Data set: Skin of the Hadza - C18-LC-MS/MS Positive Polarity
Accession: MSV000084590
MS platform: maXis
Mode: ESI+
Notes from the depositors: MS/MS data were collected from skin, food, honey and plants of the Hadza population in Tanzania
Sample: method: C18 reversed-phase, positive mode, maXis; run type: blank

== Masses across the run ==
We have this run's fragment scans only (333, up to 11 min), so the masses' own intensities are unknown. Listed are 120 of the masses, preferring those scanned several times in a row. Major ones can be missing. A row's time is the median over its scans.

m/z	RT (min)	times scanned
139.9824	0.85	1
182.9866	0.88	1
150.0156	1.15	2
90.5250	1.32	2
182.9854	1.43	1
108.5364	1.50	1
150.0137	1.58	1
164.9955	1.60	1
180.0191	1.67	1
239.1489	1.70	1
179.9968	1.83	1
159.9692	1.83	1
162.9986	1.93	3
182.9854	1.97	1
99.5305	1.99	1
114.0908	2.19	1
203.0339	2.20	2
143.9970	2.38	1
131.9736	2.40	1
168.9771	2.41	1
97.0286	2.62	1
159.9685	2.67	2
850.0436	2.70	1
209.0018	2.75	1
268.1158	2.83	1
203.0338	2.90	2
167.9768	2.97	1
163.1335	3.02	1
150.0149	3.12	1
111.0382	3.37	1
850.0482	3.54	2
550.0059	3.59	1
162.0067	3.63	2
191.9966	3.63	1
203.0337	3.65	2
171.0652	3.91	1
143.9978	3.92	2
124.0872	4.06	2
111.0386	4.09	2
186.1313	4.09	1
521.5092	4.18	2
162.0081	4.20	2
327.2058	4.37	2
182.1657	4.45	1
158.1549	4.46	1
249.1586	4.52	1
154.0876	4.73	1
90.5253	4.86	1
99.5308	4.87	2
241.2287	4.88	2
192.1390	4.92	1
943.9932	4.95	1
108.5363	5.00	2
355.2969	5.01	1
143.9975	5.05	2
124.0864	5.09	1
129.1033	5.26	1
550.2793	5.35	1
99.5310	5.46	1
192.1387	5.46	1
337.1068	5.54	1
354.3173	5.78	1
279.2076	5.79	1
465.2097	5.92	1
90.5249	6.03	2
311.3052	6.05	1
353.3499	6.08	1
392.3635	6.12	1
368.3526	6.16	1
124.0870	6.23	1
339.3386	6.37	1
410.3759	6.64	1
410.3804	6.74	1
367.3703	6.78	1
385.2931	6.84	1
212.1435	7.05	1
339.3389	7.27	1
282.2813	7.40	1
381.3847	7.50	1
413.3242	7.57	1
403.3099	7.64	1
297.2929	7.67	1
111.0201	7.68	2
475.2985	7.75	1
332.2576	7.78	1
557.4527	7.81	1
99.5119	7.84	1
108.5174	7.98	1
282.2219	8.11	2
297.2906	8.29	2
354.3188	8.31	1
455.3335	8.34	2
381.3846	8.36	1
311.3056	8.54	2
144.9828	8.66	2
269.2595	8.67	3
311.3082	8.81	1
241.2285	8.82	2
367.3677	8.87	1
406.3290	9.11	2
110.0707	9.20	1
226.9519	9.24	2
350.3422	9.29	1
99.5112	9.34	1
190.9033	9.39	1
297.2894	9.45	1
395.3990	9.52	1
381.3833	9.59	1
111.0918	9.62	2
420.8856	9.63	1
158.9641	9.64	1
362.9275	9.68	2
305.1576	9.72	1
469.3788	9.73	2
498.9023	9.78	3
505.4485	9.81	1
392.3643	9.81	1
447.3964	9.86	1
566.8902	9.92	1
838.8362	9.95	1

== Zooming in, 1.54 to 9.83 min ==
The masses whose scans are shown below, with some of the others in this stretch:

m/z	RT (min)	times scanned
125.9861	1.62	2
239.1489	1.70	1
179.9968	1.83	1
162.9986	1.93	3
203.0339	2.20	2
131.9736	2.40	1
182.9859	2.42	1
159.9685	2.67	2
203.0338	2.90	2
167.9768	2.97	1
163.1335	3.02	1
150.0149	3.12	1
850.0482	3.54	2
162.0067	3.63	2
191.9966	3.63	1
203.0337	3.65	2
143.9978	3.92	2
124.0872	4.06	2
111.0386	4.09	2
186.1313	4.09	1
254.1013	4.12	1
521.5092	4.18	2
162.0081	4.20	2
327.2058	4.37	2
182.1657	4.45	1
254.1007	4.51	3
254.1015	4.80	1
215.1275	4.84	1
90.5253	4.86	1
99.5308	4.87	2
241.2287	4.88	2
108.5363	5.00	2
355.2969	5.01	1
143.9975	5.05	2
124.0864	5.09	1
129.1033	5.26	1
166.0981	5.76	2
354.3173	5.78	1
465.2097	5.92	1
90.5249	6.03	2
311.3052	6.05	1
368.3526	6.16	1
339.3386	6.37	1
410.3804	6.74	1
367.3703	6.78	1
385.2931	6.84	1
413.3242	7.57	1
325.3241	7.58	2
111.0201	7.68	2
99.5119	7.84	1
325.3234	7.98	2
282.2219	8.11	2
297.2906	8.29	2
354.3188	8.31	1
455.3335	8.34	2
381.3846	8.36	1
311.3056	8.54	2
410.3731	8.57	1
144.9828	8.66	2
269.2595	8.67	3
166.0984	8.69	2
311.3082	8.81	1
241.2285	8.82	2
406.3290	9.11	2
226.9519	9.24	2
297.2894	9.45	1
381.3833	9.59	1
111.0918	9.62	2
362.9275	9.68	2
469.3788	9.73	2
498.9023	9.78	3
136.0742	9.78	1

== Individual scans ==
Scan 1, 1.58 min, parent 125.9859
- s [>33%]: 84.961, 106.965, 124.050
Reads as inorganic or metal-containing ion. This scan alone may not settle the call. (p = 0.61)

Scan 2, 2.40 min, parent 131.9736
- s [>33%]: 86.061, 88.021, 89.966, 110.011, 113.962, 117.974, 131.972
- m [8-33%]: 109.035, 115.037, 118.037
Mass differences fit H2O to 113.962.

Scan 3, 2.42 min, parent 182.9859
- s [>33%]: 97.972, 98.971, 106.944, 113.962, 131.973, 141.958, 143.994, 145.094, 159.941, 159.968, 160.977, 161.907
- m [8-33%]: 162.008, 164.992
Reads as inorganic or metal-containing ion. This scan alone may not settle the call. (p = 0.76)

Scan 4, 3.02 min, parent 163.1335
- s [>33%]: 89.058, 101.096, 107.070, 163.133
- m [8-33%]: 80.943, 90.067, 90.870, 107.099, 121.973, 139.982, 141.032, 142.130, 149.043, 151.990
Ion C8H19O3+, likely [M+H]+ of C8H18O3; structure open.

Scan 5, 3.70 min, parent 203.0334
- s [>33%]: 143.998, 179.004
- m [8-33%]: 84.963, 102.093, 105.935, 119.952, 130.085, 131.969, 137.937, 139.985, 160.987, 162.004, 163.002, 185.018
Mass differences fit C3H6 to 160.987.

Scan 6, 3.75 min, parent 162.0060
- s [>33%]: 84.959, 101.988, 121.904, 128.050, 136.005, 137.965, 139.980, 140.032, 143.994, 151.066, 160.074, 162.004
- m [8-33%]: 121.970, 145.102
Mass differences fit H2O to 143.994.

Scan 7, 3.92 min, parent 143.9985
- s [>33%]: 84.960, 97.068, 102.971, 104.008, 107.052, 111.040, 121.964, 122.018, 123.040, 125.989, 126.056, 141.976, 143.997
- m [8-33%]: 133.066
Reads as inorganic or metal-containing ion. This scan alone may not settle the call. (p = 0.76)

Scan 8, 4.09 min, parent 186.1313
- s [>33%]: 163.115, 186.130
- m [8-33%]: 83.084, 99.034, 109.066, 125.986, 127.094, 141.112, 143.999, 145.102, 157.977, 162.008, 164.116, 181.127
No annotation.

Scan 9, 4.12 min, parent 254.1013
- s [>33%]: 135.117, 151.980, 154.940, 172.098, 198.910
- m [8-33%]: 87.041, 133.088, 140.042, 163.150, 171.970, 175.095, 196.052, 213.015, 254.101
No annotation.

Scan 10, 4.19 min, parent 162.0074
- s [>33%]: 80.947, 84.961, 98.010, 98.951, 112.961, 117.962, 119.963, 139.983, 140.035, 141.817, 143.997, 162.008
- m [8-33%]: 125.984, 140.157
Mass differences fit H2O to 143.997.

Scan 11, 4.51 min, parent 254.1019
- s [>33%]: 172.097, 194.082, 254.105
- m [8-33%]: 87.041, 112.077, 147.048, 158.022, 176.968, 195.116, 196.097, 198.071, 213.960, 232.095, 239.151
Ranked ion formulas (unconfirmed): C12H16NO5+, score 0.11.

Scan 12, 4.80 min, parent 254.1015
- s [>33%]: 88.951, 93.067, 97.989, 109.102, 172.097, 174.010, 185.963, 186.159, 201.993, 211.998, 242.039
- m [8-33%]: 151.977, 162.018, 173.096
Low-mass fragments fit 109.102 C8H13+.

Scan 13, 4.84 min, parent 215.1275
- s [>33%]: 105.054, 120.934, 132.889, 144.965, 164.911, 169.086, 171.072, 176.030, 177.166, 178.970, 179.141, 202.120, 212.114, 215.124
Mass differences fit C2H6O to 169.086. Low-mass fragments fit 105.054 C4H9O3+.

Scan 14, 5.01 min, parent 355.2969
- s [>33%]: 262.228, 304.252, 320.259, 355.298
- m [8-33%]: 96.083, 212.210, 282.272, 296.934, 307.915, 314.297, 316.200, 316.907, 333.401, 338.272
Ion formula probably C20H39N2O3+. Much of the strong signal is not assigned to this ion.

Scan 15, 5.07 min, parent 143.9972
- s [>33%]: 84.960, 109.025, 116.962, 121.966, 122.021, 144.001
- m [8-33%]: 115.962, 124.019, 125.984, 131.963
Reads as inorganic or metal-containing ion. This scan alone may not settle the call. (p = 0.68)

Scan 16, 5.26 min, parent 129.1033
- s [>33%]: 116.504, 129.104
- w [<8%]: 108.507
Ion formula probably C6H13N2O+. This scan alone may not settle the call.

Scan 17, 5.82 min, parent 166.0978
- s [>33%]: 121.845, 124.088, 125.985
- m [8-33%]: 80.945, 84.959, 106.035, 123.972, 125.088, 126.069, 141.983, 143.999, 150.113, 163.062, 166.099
The ion is C8H12N3O+. This scan alone may not settle the call. Much of the strong signal is not assigned to this ion.

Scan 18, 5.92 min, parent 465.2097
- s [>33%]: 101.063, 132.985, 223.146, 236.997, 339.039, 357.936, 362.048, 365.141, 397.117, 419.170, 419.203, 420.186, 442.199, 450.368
Mass differences fit CH3NO to 420.186, CH2O2 to 419.203, C2H6O to 419.170.

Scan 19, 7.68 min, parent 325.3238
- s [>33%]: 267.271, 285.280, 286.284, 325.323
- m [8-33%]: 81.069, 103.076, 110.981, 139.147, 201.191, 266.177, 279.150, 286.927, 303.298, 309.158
No annotation.

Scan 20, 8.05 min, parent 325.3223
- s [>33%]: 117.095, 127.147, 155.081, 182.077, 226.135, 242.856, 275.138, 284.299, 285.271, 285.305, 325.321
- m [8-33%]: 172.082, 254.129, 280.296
Ion formula probably C20H41N2O+. This spectrum alone may not be enough to confirm it. Much of the strong signal is not assigned to this ion.

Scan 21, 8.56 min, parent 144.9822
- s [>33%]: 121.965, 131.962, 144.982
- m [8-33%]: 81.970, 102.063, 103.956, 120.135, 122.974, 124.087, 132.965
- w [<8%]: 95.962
Reads as inorganic or metal-containing ion. (p = 0.80)

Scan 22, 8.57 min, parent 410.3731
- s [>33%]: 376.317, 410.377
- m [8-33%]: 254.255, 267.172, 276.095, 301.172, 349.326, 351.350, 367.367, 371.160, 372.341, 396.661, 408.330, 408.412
Mass differences fit HNCO to 367.367.

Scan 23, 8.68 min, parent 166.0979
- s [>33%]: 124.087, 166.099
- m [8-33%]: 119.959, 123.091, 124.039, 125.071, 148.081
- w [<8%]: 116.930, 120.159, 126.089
Ion C8H12N3O+, likely [M+H]+ of C8H11N3O; structure open. (p = 0.77).
Peak assignments:
- 123.091 C7H11N2+
- 124.087 C6H10N3+
- 125.071 C6H9N2O+
- 166.099 C8H12N3O+ (precursor)
Chance of each structure for C8H11N3O [M+H]+:
- 0.07 CC(=O)Nc1cc(C)cc(N)n1 (in silico)
- 0.04 CC(=O)Nc1ccc(C)c(N)n1 (in silico)
- 0.03 CC(=O)Nc1nc(N)ccc1C (in silico)
- 0.86 none of these

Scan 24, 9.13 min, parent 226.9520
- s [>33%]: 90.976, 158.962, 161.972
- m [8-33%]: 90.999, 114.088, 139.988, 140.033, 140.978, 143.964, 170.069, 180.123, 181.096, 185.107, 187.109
Reads as salt cluster ion. This scan alone may not settle the call. (p = 0.78)

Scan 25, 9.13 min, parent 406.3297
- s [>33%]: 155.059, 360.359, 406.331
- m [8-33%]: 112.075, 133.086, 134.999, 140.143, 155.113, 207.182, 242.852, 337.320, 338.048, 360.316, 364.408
Ion formula probably C25H44NO3+. This scan alone may not settle the call. Much of the strong signal is not assigned to this ion.

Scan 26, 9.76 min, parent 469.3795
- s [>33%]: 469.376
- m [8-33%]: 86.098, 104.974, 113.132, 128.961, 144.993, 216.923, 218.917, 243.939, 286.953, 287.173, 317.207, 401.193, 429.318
Low-mass fragments fit 113.132 C8H17+, 86.098 C5H12N+. Possible markers: 86.098 (leucine or isoleucine immonium).

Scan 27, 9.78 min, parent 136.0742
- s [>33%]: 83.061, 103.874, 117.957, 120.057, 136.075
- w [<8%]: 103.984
Ion formula probably C6H11NNaO+. Another ion of the same compound would help confirm this.

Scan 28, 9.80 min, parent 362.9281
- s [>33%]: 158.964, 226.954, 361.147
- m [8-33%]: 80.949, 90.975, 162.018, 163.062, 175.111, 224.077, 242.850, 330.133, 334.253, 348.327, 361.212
Reads as salt cluster ion. This scan alone may not settle the call. (p = 0.77)

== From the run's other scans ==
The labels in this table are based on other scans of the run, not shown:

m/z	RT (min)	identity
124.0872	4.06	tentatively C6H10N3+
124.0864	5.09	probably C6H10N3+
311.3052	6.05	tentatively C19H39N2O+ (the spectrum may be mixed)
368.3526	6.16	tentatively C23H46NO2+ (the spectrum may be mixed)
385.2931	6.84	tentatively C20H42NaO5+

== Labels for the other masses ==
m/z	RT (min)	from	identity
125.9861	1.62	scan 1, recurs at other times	probably an inorganic or metal-containing ion (perhaps background, or a peak's tail)
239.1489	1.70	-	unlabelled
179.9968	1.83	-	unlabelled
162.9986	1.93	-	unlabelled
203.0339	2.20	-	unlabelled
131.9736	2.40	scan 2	unlabelled
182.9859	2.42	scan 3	probably an inorganic or metal-containing ion
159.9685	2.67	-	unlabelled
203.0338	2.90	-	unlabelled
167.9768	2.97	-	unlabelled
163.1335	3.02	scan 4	probably C8H18O3 [M+H]+
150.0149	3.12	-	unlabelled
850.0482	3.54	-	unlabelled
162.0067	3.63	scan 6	unlabelled
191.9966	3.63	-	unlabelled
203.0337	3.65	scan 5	unlabelled
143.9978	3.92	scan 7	probably an inorganic or metal-containing ion
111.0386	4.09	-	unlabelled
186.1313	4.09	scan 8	unlabelled
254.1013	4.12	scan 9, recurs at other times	unlabelled (perhaps background, or a peak's tail)
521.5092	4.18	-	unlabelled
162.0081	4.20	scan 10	unlabelled
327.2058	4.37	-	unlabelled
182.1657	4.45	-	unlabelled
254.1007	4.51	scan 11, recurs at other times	unlabelled (perhaps background, or a peak's tail)
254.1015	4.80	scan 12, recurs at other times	unlabelled (perhaps background, or a peak's tail)
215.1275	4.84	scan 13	unlabelled
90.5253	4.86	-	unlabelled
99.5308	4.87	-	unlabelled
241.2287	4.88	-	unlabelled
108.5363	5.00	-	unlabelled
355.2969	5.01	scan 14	tentatively C20H39N2O3+ (the spectrum may be mixed)
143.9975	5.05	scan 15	probably an inorganic or metal-containing ion
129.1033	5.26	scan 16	tentatively C6H13N2O+
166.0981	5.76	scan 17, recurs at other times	probably C8H12N3O+ (the spectrum may be mixed) (perhaps background, or a peak's tail)
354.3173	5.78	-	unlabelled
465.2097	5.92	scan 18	unlabelled
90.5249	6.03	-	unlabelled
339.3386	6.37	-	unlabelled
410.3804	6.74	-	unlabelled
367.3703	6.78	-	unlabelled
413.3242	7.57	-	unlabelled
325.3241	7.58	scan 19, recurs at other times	unlabelled (perhaps background, or a peak's tail)
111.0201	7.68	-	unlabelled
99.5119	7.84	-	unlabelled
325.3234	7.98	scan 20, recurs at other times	tentatively C20H41N2O+ (the spectrum may be mixed) (perhaps background, or a peak's tail)
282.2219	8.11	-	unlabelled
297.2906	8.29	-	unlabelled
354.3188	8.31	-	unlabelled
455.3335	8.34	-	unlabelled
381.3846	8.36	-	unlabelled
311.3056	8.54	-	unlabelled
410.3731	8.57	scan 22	unlabelled
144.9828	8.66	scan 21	probably an inorganic or metal-containing ion
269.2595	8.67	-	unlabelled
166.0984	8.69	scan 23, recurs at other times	probably C8H11N3O [M+H]+ (perhaps background, or a peak's tail)
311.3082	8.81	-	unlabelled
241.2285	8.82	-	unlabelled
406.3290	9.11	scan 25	tentatively C25H44NO3+ (the spectrum may be mixed)
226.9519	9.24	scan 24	probably a salt cluster ion
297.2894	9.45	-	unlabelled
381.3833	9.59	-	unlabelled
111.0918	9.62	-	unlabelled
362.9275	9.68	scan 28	probably a salt cluster ion
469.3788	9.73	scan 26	unlabelled
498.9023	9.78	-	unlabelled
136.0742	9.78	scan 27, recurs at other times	tentatively C6H11NNaO+ (perhaps background, or a peak's tail)